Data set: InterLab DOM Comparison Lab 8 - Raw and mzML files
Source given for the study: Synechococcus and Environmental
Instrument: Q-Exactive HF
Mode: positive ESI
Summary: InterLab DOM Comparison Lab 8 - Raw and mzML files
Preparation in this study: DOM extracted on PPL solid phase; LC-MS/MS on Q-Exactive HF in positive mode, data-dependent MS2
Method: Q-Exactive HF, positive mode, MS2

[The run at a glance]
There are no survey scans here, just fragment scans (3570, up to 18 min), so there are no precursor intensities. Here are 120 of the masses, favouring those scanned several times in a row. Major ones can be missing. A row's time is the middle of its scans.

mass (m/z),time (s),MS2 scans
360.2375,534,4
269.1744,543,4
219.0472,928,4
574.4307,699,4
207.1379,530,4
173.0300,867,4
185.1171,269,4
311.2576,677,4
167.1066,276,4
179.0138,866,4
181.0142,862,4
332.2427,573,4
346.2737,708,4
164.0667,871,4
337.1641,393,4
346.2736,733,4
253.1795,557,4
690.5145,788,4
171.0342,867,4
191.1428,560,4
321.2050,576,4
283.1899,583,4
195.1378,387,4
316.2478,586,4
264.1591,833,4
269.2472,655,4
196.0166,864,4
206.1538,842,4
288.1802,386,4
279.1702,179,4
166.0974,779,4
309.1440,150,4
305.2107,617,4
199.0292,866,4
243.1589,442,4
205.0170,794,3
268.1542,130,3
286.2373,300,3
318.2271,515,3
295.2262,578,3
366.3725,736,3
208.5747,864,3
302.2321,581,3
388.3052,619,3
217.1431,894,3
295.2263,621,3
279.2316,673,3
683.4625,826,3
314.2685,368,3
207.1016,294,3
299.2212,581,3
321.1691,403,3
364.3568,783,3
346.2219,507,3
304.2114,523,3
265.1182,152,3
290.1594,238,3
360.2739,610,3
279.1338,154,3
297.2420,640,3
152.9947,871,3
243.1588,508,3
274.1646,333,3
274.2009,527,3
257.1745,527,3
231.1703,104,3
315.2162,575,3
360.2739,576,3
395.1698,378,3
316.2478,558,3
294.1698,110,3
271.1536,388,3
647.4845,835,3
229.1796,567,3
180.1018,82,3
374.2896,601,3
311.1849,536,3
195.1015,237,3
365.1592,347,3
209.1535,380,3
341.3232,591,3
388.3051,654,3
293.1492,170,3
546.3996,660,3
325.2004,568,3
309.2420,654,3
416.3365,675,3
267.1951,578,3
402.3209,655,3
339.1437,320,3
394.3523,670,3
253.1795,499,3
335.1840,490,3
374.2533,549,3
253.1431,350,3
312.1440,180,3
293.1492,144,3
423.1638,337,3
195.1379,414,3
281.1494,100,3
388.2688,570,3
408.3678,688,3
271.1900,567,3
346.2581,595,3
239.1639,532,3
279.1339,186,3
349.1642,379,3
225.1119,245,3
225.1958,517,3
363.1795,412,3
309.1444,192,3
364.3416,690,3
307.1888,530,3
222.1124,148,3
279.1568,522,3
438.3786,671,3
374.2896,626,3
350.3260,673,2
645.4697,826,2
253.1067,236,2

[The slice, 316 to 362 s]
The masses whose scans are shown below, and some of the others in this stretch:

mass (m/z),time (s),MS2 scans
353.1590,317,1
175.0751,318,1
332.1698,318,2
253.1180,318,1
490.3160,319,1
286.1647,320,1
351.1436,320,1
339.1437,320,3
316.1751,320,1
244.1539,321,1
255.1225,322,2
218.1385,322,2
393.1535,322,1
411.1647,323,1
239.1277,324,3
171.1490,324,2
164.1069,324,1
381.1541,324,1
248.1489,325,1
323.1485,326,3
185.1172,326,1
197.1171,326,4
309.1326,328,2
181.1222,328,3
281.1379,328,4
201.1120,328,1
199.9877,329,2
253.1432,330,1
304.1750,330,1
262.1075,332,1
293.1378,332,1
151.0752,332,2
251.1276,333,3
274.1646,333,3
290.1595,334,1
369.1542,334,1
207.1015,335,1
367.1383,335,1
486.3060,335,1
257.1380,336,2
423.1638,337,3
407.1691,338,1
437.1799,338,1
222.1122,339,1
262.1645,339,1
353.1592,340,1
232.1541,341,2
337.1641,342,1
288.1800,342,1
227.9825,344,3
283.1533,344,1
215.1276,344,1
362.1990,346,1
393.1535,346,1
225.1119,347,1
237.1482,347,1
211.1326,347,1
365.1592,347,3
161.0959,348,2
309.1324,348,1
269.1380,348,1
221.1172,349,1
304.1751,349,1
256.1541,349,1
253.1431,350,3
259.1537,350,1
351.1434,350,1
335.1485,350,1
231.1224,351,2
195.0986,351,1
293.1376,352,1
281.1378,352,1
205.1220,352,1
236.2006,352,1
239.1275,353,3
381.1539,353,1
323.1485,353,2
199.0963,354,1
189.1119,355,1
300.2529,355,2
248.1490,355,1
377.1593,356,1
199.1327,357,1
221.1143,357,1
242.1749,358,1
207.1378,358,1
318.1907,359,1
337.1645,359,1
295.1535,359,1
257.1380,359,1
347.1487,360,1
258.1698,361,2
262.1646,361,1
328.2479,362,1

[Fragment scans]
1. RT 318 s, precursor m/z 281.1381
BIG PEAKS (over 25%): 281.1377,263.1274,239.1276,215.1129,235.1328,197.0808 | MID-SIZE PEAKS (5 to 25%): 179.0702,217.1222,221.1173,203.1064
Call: Ion formula C15H21O5+; adduct and structure open.
Peaks:
179.0702 C10H11O3+
197.0808 C10H13O4+ (C5H8O lost)
203.1064 C13H15O2+ (C2H6O3 lost)
217.1222 C14H17O2+ (CH2O2 + H2O lost)
221.1173 C13H17O3+ (C2H4O2 lost)
235.1328 C14H19O3+ (CH2O2 lost)
239.1276 C13H19O4+ (C2H2O lost)
263.1274 C15H19O4+ (H2O lost)
281.1377 precursor

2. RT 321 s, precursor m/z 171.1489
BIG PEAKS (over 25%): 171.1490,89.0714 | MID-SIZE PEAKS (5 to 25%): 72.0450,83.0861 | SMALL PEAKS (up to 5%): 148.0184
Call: C9H19N2O+; most likely C9H18N2O as [M+H]+. No structure assigned.
Peaks:
72.0450 C3H6NO+ (C6H13N lost)
83.0861 C6H11+ (C3H8N2O lost)
89.0714 C3H9N2O+ (C6H10 lost)
171.1490 precursor
Possible structures for C9H18N2O [M+H]+ (probability):
3-Cyclohexyl-1,1-dimethylurea, CN(C)C(=O)NC1CCCCC1, p=0.32
not listed, p=0.68

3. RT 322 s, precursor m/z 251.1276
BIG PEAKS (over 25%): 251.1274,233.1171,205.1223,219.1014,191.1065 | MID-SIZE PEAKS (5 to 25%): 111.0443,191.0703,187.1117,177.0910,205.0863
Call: C14H19O4+; most likely C14H18O4 as [M+H]+. No structure assigned.
Peaks:
111.0443 C6H7O2+
177.0910 C11H13O2+ (C3H6O2 lost)
187.1117 C13H15O+ (CH2O2 + H2O lost)
191.0703 C11H11O3+ (C3H8O lost)
191.1065 C12H15O2+ (C2H4O2 lost)
205.0863 C12H13O3+ (C2H6O lost)
205.1223 C13H17O2+ (CH2O2 lost)
219.1014 C13H15O3+ (CH4O lost)
233.1171 C14H17O3+ (H2O lost)
251.1274 precursor

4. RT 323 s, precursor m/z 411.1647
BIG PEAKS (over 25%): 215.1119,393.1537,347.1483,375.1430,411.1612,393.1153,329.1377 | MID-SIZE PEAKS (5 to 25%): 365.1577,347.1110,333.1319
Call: C20H27O9+; most likely C20H26O9 as [M+H]+. No structure assigned.

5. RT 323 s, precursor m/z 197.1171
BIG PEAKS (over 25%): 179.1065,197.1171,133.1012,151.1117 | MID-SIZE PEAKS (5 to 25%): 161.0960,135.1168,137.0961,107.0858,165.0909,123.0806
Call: Putatively Loliolide (C11H16O3, [M+H]+): CC1(C)CC(O)CC2(C)OC(=O)C=C12 Stereochemistry is not determined.
Peaks:
107.0858 C8H11+ (C3H6O3 lost)
123.0806 C8H11O+ (C3H6O2 lost)
133.1012 C10H13+ (CH2O2 + H2O lost)
135.1168 C10H15+ (CH2O3 lost)
137.0961 C9H13O+ (C2H4O2 lost)
151.1117 C10H15O+ (CH2O2 lost)
161.0960 C11H13O+ (2 H2O lost)
179.1065 C11H15O2+ (H2O lost)
197.1171 precursor

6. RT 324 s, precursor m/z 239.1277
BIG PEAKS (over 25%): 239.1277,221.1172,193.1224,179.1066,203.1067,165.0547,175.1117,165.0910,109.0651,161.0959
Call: Ion formula C13H19O4+; adduct and structure open.
Peaks:
109.0651 C7H9O+
161.0959 C11H13O+ (C2H6O3 lost)
165.0547 C9H9O3+ (C4H10O lost)
165.0910 C10H13O2+ (C3H6O2 lost)
175.1117 C12H15O+ (CH2O2 + H2O lost)
179.1066 C11H15O2+ (C2H4O2 lost)
193.1224 C12H17O2+ (CH2O2 lost)
203.1067 C13H15O2+ (2 H2O lost)
221.1172 C13H17O3+ (H2O lost)
239.1277 precursor

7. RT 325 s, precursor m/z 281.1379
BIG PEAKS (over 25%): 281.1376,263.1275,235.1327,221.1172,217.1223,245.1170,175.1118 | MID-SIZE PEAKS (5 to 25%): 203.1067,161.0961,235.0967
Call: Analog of Psilostachyin B (C=C1C(=O)OC2C1CCC(C)=C1CCC(=O)OC12C); mass difference +18.0106, +H2O. Ion formula C15H21O5+. The link is tentative.
Peaks:
161.0961 C11H13O+
175.1118 C12H15O+
203.1067 C13H15O2+ (C2H6O3 lost)
217.1223 C14H17O2+ (CH2O2 + H2O lost)
221.1172 C13H17O3+ (C2H4O2 lost)
235.1327 C14H19O3+ (CH2O2 lost)
245.1170 C15H17O3+ (2 H2O lost)
263.1275 C15H19O4+ (H2O lost)
281.1376 precursor

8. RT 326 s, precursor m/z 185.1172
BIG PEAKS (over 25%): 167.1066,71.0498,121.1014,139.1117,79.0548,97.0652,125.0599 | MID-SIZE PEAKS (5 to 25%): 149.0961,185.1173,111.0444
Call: C10H17O3+; most likely C10H16O3 as [M+H]+. No structure assigned.
Peaks:
71.0498 C4H7O+
79.0548 C6H7+
97.0652 C6H9O+ (C4H8O2 lost)
111.0444 C6H7O2+ (C4H10O lost)
121.1014 C9H13+ (CH2O2 + H2O lost)
125.0599 C7H9O2+ (C3H8O lost)
139.1117 C9H15O+ (CH2O2 lost)
149.0961 C10H13O+ (2 H2O lost)
167.1066 C10H15O2+ (H2O lost)
185.1173 precursor

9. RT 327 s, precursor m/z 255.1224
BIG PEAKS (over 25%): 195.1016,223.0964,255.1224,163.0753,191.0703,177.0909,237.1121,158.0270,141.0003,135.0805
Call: C13H19O5+; most likely C13H18O5 as [M+H]+. No structure assigned.
Peaks:
135.0805 C9H11O+
163.0753 C10H11O2+ (C3H8O3 lost)
177.0909 C11H13O2+ (C2H6O3 lost)
191.0703 C11H11O3+
195.1016 C11H15O3+ (C2H4O2 lost)
223.0964 C12H15O4+ (CH4O lost)
237.1121 C13H17O4+ (H2O lost)
255.1224 precursor

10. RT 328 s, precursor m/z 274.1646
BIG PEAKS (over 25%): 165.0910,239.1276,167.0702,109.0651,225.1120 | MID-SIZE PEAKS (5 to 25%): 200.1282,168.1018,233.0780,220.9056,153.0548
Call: Ion formula C13H24NO5+; adduct and structure open.
Peaks:
109.0651 C7H9O+
165.0910 C10H13O2+
168.1018 C9H14NO2+
200.1282 C10H18NO3+ (C3H6O2 lost)
225.1120 C12H17O4+
239.1276 C13H19O4+ (H2O + NH3 lost)

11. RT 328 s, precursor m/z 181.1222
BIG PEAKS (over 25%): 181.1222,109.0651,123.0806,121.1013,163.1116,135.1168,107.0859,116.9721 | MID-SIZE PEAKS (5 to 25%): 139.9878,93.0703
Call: Ion formula C11H17O2+; adduct and structure open.
Peaks:
93.0703 C7H9+ (C4H8O2 lost)
107.0859 C8H11+ (C3H6O2 lost)
109.0651 C7H9O+ (C4H8O lost)
121.1013 C9H13+ (C2H4O2 lost)
123.0806 C8H11O+ (C3H6O lost)
135.1168 C10H15+ (CH2O2 lost)
163.1116 C11H15O+ (H2O lost)
181.1222 precursor

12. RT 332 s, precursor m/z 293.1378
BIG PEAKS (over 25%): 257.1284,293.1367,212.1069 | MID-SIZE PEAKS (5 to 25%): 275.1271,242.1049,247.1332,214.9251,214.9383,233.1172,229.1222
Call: Precursor loses H2O to 275.1271, CH2O2 to 247.1332, C2H4O2 to 233.1172. No formula scored well. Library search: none.

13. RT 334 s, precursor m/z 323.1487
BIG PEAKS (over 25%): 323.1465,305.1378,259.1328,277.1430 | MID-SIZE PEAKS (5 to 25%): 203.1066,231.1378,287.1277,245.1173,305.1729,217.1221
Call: Precursor loses H2O to 305.1378, 2 H2O to 287.1277, CH2O2 to 277.1430, CH2O2 + H2O to 259.1328. No formula scored well. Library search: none.

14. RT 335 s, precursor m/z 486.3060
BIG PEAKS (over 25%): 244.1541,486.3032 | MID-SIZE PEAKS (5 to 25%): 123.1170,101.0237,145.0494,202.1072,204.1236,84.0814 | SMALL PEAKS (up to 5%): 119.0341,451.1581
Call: Tentative formulas, best first: C25H44NO8+ 0.73. Assuming C25H44NO8+: peaks explained: 244.1541 C12H22NO4+, 204.1236 C9H18NO4+, 202.1072 C9H16NO4+, 145.0494 C6H9O4+, 123.1170 C9H15+, 119.0341 C4H7O4+, 101.0237 C4H5O3+. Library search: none.

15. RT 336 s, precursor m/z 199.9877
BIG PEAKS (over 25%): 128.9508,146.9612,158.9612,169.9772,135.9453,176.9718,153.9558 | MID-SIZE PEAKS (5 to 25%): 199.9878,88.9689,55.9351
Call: Reads as inorganic or metal-containing ion.

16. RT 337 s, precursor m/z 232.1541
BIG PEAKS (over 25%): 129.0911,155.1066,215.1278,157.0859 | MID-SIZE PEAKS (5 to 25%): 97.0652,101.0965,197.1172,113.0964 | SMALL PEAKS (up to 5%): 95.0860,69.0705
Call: Ion formula C11H22NO4+; adduct and structure open.
Peaks:
69.0705 C5H9+
95.0860 C7H11+
97.0652 C6H9O+
101.0965 C6H13O+
113.0964 C7H13O+
129.0911 C7H13O2+
155.1066 C9H15O2+ (C2H7NO2 lost)
157.0859 C8H13O3+ (C3H9NO lost)
197.1172 C11H17O3+ (H2O + NH3 lost)
215.1278 C11H19O4+ (NH3 lost)

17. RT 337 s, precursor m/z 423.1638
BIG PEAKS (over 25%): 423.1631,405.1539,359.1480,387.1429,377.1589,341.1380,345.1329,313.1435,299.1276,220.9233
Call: C21H27O9+; most likely C21H26O9 as [M+H]+. No structure assigned.
Peaks:
299.1276 C18H19O4+
313.1435 C19H21O4+
341.1380 C20H21O5+
345.1329 C19H21O6+ (C2H6O3 lost)
377.1589 C20H25O7+ (CH2O2 lost)
405.1539 C21H25O8+ (H2O lost)
423.1631 precursor

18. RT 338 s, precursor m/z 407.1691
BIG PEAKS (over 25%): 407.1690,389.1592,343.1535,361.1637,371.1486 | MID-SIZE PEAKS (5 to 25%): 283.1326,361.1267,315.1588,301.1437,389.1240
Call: C21H27O8+; most likely C21H26O8 as [M+H]+. No structure assigned.
Peaks:
283.1326 C18H19O3+
301.1437 C18H21O4+
315.1588 C19H23O4+ (C2H4O4 lost)
343.1535 C20H23O5+ (CH2O2 + H2O lost)
371.1486 C21H23O6+ (2 H2O lost)
389.1592 C21H25O7+ (H2O lost)
407.1690 precursor

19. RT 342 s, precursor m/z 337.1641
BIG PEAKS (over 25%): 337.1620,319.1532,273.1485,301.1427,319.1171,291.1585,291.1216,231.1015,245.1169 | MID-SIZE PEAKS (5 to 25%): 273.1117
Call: Precursor loses H2O to 319.1532, 2 H2O to 301.1427, CH2O2 to 291.1585, CH2O2 + H2O to 273.1485. No formula scored well. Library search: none.

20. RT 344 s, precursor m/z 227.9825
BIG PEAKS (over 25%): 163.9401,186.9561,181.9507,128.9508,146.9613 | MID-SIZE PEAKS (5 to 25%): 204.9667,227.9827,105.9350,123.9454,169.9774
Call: Reads as inorganic or metal-containing ion.

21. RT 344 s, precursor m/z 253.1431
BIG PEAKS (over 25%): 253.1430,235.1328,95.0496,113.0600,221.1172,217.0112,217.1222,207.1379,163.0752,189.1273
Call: Ion formula C14H21O4+; adduct and structure open.
Peaks:
95.0496 C6H7O+
113.0600 C6H9O2+
163.0752 C10H11O2+ (C4H10O2 lost)
189.1273 C13H17O+ (CH2O2 + H2O lost)
207.1379 C13H19O2+ (CH2O2 lost)
217.1222 C14H17O2+ (2 H2O lost)
221.1172 C13H17O3+ (CH4O lost)
235.1328 C14H19O3+ (H2O lost)
253.1430 precursor

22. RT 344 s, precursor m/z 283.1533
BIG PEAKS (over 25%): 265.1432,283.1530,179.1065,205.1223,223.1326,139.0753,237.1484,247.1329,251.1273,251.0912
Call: C15H23O5+; most likely C15H22O5 as [M+H]+. No structure assigned.
Peaks:
139.0753 C8H11O2+
179.1065 C11H15O2+
205.1223 C13H17O2+ (C2H6O3 lost)
223.1326 C13H19O3+ (C2H4O2 lost)
237.1484 C14H21O3+ (CH2O2 lost)
247.1329 C15H19O3+ (2 H2O lost)
251.1273 C14H19O4+ (CH4O lost)
265.1432 C15H21O4+ (H2O lost)
283.1530 precursor
Possible structures for C15H22O5 [M+H]+ (probability):
artemisinin, CC1CCC2C(C)C(=O)OC3OC4(C)CCC1C32OO4, p=0.44
CCC1C(=O)OC2OC3(C)CCC4CCCC1C42OO3, p=0.12
3,4-dimethyl-5-carboxyethyl-2-furanhexanoic acid, Cc1c(CCCCCC(=O)O)oc(CCC(=O)O)c1C, p=0.10
CC1CCC2C3(COC4OC5(C)CCC1C42OO5)CO3, p=0.09
CC1COC2OC3(C)CCC4C(C)C(=O)CC1C24OO3, p=0.04
not listed, p=0.21

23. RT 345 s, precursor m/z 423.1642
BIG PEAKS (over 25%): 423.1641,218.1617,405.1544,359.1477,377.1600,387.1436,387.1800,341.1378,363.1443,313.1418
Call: Tentative composition C21H27O9+.
Peaks:
363.1443 C19H23O7+ (C2H4O2 lost)
377.1600 C20H25O7+ (CH2O2 lost)
387.1436 C21H23O7+ (2 H2O lost)
405.1544 C21H25O8+ (H2O lost)
423.1641 precursor

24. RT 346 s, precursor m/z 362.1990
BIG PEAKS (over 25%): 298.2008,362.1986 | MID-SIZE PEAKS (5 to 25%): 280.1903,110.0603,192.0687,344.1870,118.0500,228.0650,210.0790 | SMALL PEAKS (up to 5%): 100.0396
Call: By mass alone: 118.0500 C4H8NO3+, 110.0603 C6H8NO+. Tentative formulas, best first: C17H32NO5S+ 0.40. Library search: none.

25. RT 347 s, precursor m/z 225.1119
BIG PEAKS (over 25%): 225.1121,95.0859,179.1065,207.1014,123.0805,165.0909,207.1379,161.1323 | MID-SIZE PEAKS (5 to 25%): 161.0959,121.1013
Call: C12H17O4+; most likely C12H16O4 as [M+H]+. No structure assigned.
Peaks:
95.0859 C7H11+
121.1013 C9H13+
123.0805 C8H11O+
161.0959 C11H13O+ (CH2O2 + H2O lost)
165.0909 C10H13O2+ (C2H4O2 lost)
179.1065 C11H15O2+ (CH2O2 lost)
207.1014 C12H15O3+ (H2O lost)
225.1121 precursor

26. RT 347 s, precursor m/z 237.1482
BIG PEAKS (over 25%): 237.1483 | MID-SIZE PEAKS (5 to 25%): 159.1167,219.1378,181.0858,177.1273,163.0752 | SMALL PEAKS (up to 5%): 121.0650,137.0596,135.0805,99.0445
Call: Ion formula C14H21O3+; adduct and structure open.
Peaks:
99.0445 C5H7O2+
121.0650 C8H9O+
135.0805 C9H11O+
137.0596 C8H9O2+
159.1167 C12H15+ (C2H6O3 lost)
163.0752 C10H11O2+ (C4H10O lost)
177.1273 C12H17O+ (C2H4O2 lost)
181.0858 C10H13O3+ (C4H8 lost)
219.1378 C14H19O2+ (H2O lost)
237.1483 precursor

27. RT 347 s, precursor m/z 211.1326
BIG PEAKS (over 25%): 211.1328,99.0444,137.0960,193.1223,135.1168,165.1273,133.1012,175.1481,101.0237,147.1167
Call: Ion formula C12H19O3+; adduct and structure open.
Peaks:
99.0444 C5H7O2+
101.0237 C4H5O3+
133.1012 C10H13+ (C2H6O3 lost)
135.1168 C10H15+ (C2H4O3 lost)
137.0960 C9H13O+ (C3H6O2 lost)
147.1167 C11H15+ (CH2O2 + H2O lost)
165.1273 C11H17O+ (CH2O2 lost)
193.1223 C12H17O2+ (H2O lost)
211.1328 precursor

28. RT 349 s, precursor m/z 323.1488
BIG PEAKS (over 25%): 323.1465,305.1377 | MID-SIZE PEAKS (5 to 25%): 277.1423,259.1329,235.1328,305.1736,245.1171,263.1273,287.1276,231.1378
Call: Precursor loses 2 H2O to 287.1276, C2H4O2 to 263.1273, CH2O2 + H2O to 259.1329. No formula scored well. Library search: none.

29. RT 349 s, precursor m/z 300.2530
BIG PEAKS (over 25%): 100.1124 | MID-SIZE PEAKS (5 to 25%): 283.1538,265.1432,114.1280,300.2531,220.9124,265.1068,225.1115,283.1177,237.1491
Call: Tentative composition C17H34NO3+.
Peaks:
100.1124 C6H14N+
114.1280 C7H16N+
300.2531 precursor

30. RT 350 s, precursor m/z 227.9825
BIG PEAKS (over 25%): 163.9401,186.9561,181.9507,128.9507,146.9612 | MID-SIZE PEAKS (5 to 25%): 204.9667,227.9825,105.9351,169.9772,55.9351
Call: Reads as inorganic or metal-containing ion.

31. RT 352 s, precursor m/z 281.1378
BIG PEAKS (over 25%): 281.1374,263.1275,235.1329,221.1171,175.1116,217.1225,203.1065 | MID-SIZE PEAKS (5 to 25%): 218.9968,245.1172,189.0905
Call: Ion formula C15H21O5+; adduct and structure open.
Peaks:
175.1116 C12H15O+
189.0905 C12H13O2+ (C3H8O3 lost)
203.1065 C13H15O2+ (C2H6O3 lost)
217.1225 C14H17O2+ (CH2O2 + H2O lost)
221.1171 C13H17O3+ (C2H4O2 lost)
235.1329 C14H19O3+ (CH2O2 lost)
245.1172 C15H17O3+ (2 H2O lost)
263.1275 C15H19O4+ (H2O lost)
281.1374 precursor

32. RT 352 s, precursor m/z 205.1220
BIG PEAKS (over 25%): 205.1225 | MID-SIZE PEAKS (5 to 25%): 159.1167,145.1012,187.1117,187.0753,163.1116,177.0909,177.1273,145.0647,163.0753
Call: Ion formula C13H17O2+; adduct and structure open.
Peaks:
145.0647 C10H9O+ (C3H8O lost)
145.1012 C11H13+ (C2H4O2 lost)
159.1167 C12H15+ (CH2O2 lost)
163.0753 C10H11O2+ (C3H6 lost)
163.1116 C11H15O+ (C2H2O lost)
177.0909 C11H13O2+ (C2H4 lost)
177.1273 C12H17O+ (CO lost)
187.1117 C13H15O+ (H2O lost)
205.1225 precursor

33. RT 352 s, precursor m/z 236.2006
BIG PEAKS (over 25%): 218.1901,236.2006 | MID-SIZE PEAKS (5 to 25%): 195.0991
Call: C15H26NO+; most likely C15H25NO as [M+H]+. No structure assigned.
Peaks:
218.1901 C15H24N+ (H2O lost)
236.2006 precursor

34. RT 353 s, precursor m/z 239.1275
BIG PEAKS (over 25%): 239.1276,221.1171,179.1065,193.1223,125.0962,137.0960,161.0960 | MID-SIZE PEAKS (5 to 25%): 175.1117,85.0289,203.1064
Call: Ion formula C13H19O4+; adduct and structure open.
Peaks:
85.0289 C4H5O2+
125.0962 C8H13O+
137.0960 C9H13O+
161.0960 C11H13O+ (C2H6O3 lost)
175.1117 C12H15O+ (CH2O2 + H2O lost)
179.1065 C11H15O2+ (C2H4O2 lost)
193.1223 C12H17O2+ (CH2O2 lost)
203.1064 C13H15O2+ (2 H2O lost)
221.1171 C13H17O3+ (H2O lost)
239.1276 precursor

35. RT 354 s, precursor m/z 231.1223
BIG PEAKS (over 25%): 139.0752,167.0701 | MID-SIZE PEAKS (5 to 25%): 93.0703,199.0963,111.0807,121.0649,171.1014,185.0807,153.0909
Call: C11H19O5+; most likely C11H18O5 as [M+H]+. No structure assigned.
Peaks:
93.0703 C7H9+
111.0807 C7H11O+
121.0649 C8H9O+
139.0752 C8H11O2+ (C3H8O3 lost)
153.0909 C9H13O2+ (C2H6O3 lost)
167.0701 C9H11O3+
171.1014 C9H15O3+ (C2H4O2 lost)
185.0807 C9H13O4+ (C2H6O lost)
199.0963 C10H15O4+ (CH4O lost)
Possible structures for C11H18O5 [M+H]+ (probability):
dimethyl 4-oxononanedioate, COC(=O)CCCCC(=O)CCC(=O)OC, p=0.18
not listed, p=0.82

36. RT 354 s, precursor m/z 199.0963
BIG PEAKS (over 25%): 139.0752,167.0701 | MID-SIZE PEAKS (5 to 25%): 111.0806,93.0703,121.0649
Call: Ion formula C10H15O4+; adduct and structure open.
Peaks:
93.0703 C7H9+
111.0806 C7H11O+ (C3H4O3 lost)
121.0649 C8H9O+ (C2H6O3 lost)
139.0752 C8H11O2+ (C2H4O2 lost)
167.0701 C9H11O3+ (CH4O lost)

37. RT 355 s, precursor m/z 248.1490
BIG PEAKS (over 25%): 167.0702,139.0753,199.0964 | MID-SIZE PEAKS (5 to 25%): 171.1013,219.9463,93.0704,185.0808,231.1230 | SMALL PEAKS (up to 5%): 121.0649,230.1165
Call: Comes out with scan 35, and together they fit one molecule, C11H18O5, as [M+H]+ there and [M+NH4]+ here. That would make the ion C11H22NO5+.
Peaks:
93.0704 C7H9+
121.0649 C8H9O+
139.0753 C8H11O2+
167.0702 C9H11O3+
171.1013 C9H15O3+ (C2H7NO2 lost)
185.0808 C9H13O4+
199.0964 C10H15O4+
231.1230 C11H19O5+ (NH3 lost)

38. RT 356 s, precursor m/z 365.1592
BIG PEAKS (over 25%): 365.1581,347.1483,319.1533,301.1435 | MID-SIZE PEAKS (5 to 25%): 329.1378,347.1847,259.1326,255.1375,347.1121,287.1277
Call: C19H25O7+; most likely C19H24O7 as [M+H]+. No structure assigned.
Peaks:
255.1375 C17H19O2+
259.1326 C16H19O3+
287.1277 C17H19O4+ (C2H6O3 lost)
301.1435 C18H21O4+ (CH2O2 + H2O lost)
329.1378 C19H21O5+ (2 H2O lost)
365.1581 precursor

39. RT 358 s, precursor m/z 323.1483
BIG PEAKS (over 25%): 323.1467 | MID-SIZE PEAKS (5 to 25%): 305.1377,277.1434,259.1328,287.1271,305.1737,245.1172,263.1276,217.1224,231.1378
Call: Precursor loses H2O to 305.1377, 2 H2O to 287.1271, CH2O2 to 277.1434, CH2O2 + H2O to 259.1328. No formula scored well. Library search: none.

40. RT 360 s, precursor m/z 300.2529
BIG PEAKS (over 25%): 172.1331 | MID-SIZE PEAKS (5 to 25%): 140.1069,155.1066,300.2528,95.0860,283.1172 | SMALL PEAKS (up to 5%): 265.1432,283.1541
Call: Ion formula C17H34NO3+; adduct and structure open.
Peaks:
95.0860 C7H11+
140.1069 C8H14NO+
155.1066 C9H15O2+
172.1331 C9H18NO2+
300.2528 precursor

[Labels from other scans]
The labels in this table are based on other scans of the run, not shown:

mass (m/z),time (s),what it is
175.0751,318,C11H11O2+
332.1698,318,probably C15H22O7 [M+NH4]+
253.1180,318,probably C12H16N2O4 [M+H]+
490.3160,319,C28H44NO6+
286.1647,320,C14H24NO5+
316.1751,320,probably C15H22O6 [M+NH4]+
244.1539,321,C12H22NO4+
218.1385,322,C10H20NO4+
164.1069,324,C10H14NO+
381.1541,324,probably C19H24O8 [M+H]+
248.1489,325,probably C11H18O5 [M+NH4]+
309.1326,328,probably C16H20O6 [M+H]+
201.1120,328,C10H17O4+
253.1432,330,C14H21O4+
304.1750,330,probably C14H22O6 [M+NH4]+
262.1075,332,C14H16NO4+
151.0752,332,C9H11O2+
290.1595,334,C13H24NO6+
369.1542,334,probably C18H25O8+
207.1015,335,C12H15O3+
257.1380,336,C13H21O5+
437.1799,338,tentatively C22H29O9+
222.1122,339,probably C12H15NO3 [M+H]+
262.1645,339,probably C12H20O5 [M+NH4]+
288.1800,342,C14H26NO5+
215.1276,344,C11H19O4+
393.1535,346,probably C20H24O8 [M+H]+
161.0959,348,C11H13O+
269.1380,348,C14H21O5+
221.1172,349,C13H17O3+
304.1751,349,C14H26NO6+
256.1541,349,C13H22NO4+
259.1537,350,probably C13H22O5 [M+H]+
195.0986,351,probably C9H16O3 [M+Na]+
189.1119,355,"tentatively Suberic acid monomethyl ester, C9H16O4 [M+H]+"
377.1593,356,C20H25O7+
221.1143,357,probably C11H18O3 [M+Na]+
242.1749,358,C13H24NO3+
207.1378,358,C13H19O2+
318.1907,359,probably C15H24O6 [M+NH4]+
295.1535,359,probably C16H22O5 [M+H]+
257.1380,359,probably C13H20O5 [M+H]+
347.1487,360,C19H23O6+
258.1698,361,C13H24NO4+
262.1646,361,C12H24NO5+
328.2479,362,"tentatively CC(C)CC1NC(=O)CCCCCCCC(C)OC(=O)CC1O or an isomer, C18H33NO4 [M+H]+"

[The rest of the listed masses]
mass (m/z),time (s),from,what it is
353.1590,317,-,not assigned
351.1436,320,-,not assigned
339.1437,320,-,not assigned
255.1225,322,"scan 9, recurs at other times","probably C13H18O5 [M+H]+ (perhaps background, or a peak's tail)"
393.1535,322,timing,probably [M+H-H2O]+ of the molecule that gives 411.1647 (C20H26O9)
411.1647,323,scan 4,probably C20H26O9 [M+H]+
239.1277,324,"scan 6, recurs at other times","C13H19O4+ (perhaps background, or a peak's tail)"
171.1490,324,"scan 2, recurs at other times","probably C9H18N2O [M+H]+ (perhaps background, or a peak's tail)"
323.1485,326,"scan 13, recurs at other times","not assigned (perhaps background, or a peak's tail)"
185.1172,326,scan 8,probably C10H16O3 [M+H]+
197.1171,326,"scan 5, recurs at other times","putatively Loliolide, C11H16O3 [M+H]+ (perhaps background, or a peak's tail)"
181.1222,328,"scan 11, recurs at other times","C11H17O2+ (perhaps background, or a peak's tail)"
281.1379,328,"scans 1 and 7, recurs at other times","C15H21O5+ (perhaps background, or a peak's tail)"
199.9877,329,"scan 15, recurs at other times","probably an inorganic or metal-containing ion (perhaps background, or a peak's tail)"
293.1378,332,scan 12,not assigned
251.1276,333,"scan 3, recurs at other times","probably C14H18O4 [M+H]+ (perhaps background, or a peak's tail)"
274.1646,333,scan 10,C13H24NO5+
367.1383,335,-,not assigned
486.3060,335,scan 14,not assigned
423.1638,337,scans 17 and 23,probably C21H26O9 [M+H]+
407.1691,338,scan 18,probably C21H26O8 [M+H]+
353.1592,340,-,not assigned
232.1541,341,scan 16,C11H22NO4+
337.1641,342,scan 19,not assigned
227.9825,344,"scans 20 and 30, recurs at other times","probably an inorganic or metal-containing ion (perhaps background, or a peak's tail)"
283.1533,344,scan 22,probably C15H22O5 [M+H]+
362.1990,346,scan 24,not assigned
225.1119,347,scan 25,probably C12H16O4 [M+H]+
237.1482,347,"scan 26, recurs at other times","C14H21O3+ (perhaps background, or a peak's tail)"
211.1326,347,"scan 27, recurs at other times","C12H19O3+ (perhaps background, or a peak's tail)"
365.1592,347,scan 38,probably C19H24O7 [M+H]+
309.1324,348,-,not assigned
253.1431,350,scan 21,C14H21O4+
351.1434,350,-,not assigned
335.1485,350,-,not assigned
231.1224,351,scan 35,probably C11H18O5 [M+H]+
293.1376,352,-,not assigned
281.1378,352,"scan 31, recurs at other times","C15H21O5+ (perhaps background, or a peak's tail)"
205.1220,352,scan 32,C13H17O2+
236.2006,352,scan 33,probably C15H25NO [M+H]+
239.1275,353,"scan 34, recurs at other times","C13H19O4+ (perhaps background, or a peak's tail)"
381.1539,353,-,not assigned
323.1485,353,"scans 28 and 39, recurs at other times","not assigned (perhaps background, or a peak's tail)"
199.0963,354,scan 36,C10H15O4+
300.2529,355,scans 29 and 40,tentatively C17H34NO3+
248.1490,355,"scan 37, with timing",probably [M+NH4]+ of the molecule that gives 231.1224 (C11H18O5)
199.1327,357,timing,probably [M+H]+ of the molecule that gives 221.1143 (C11H18O3)
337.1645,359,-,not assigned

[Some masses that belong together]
- At 323 s, 2 masses probably come from one molecule, C20H26O9: 411.1647 [M+H]+ and 393.1535 [M+H-H2O]+.
- At 351 s, 2 masses probably come from one molecule, C11H18O5: 231.1224 [M+H]+ and 248.1490 [M+NH4]+.
- At 357 s, 2 masses probably come from one molecule, C11H18O3: 221.1143 [M+Na]+ and 199.1327 [M+H]+.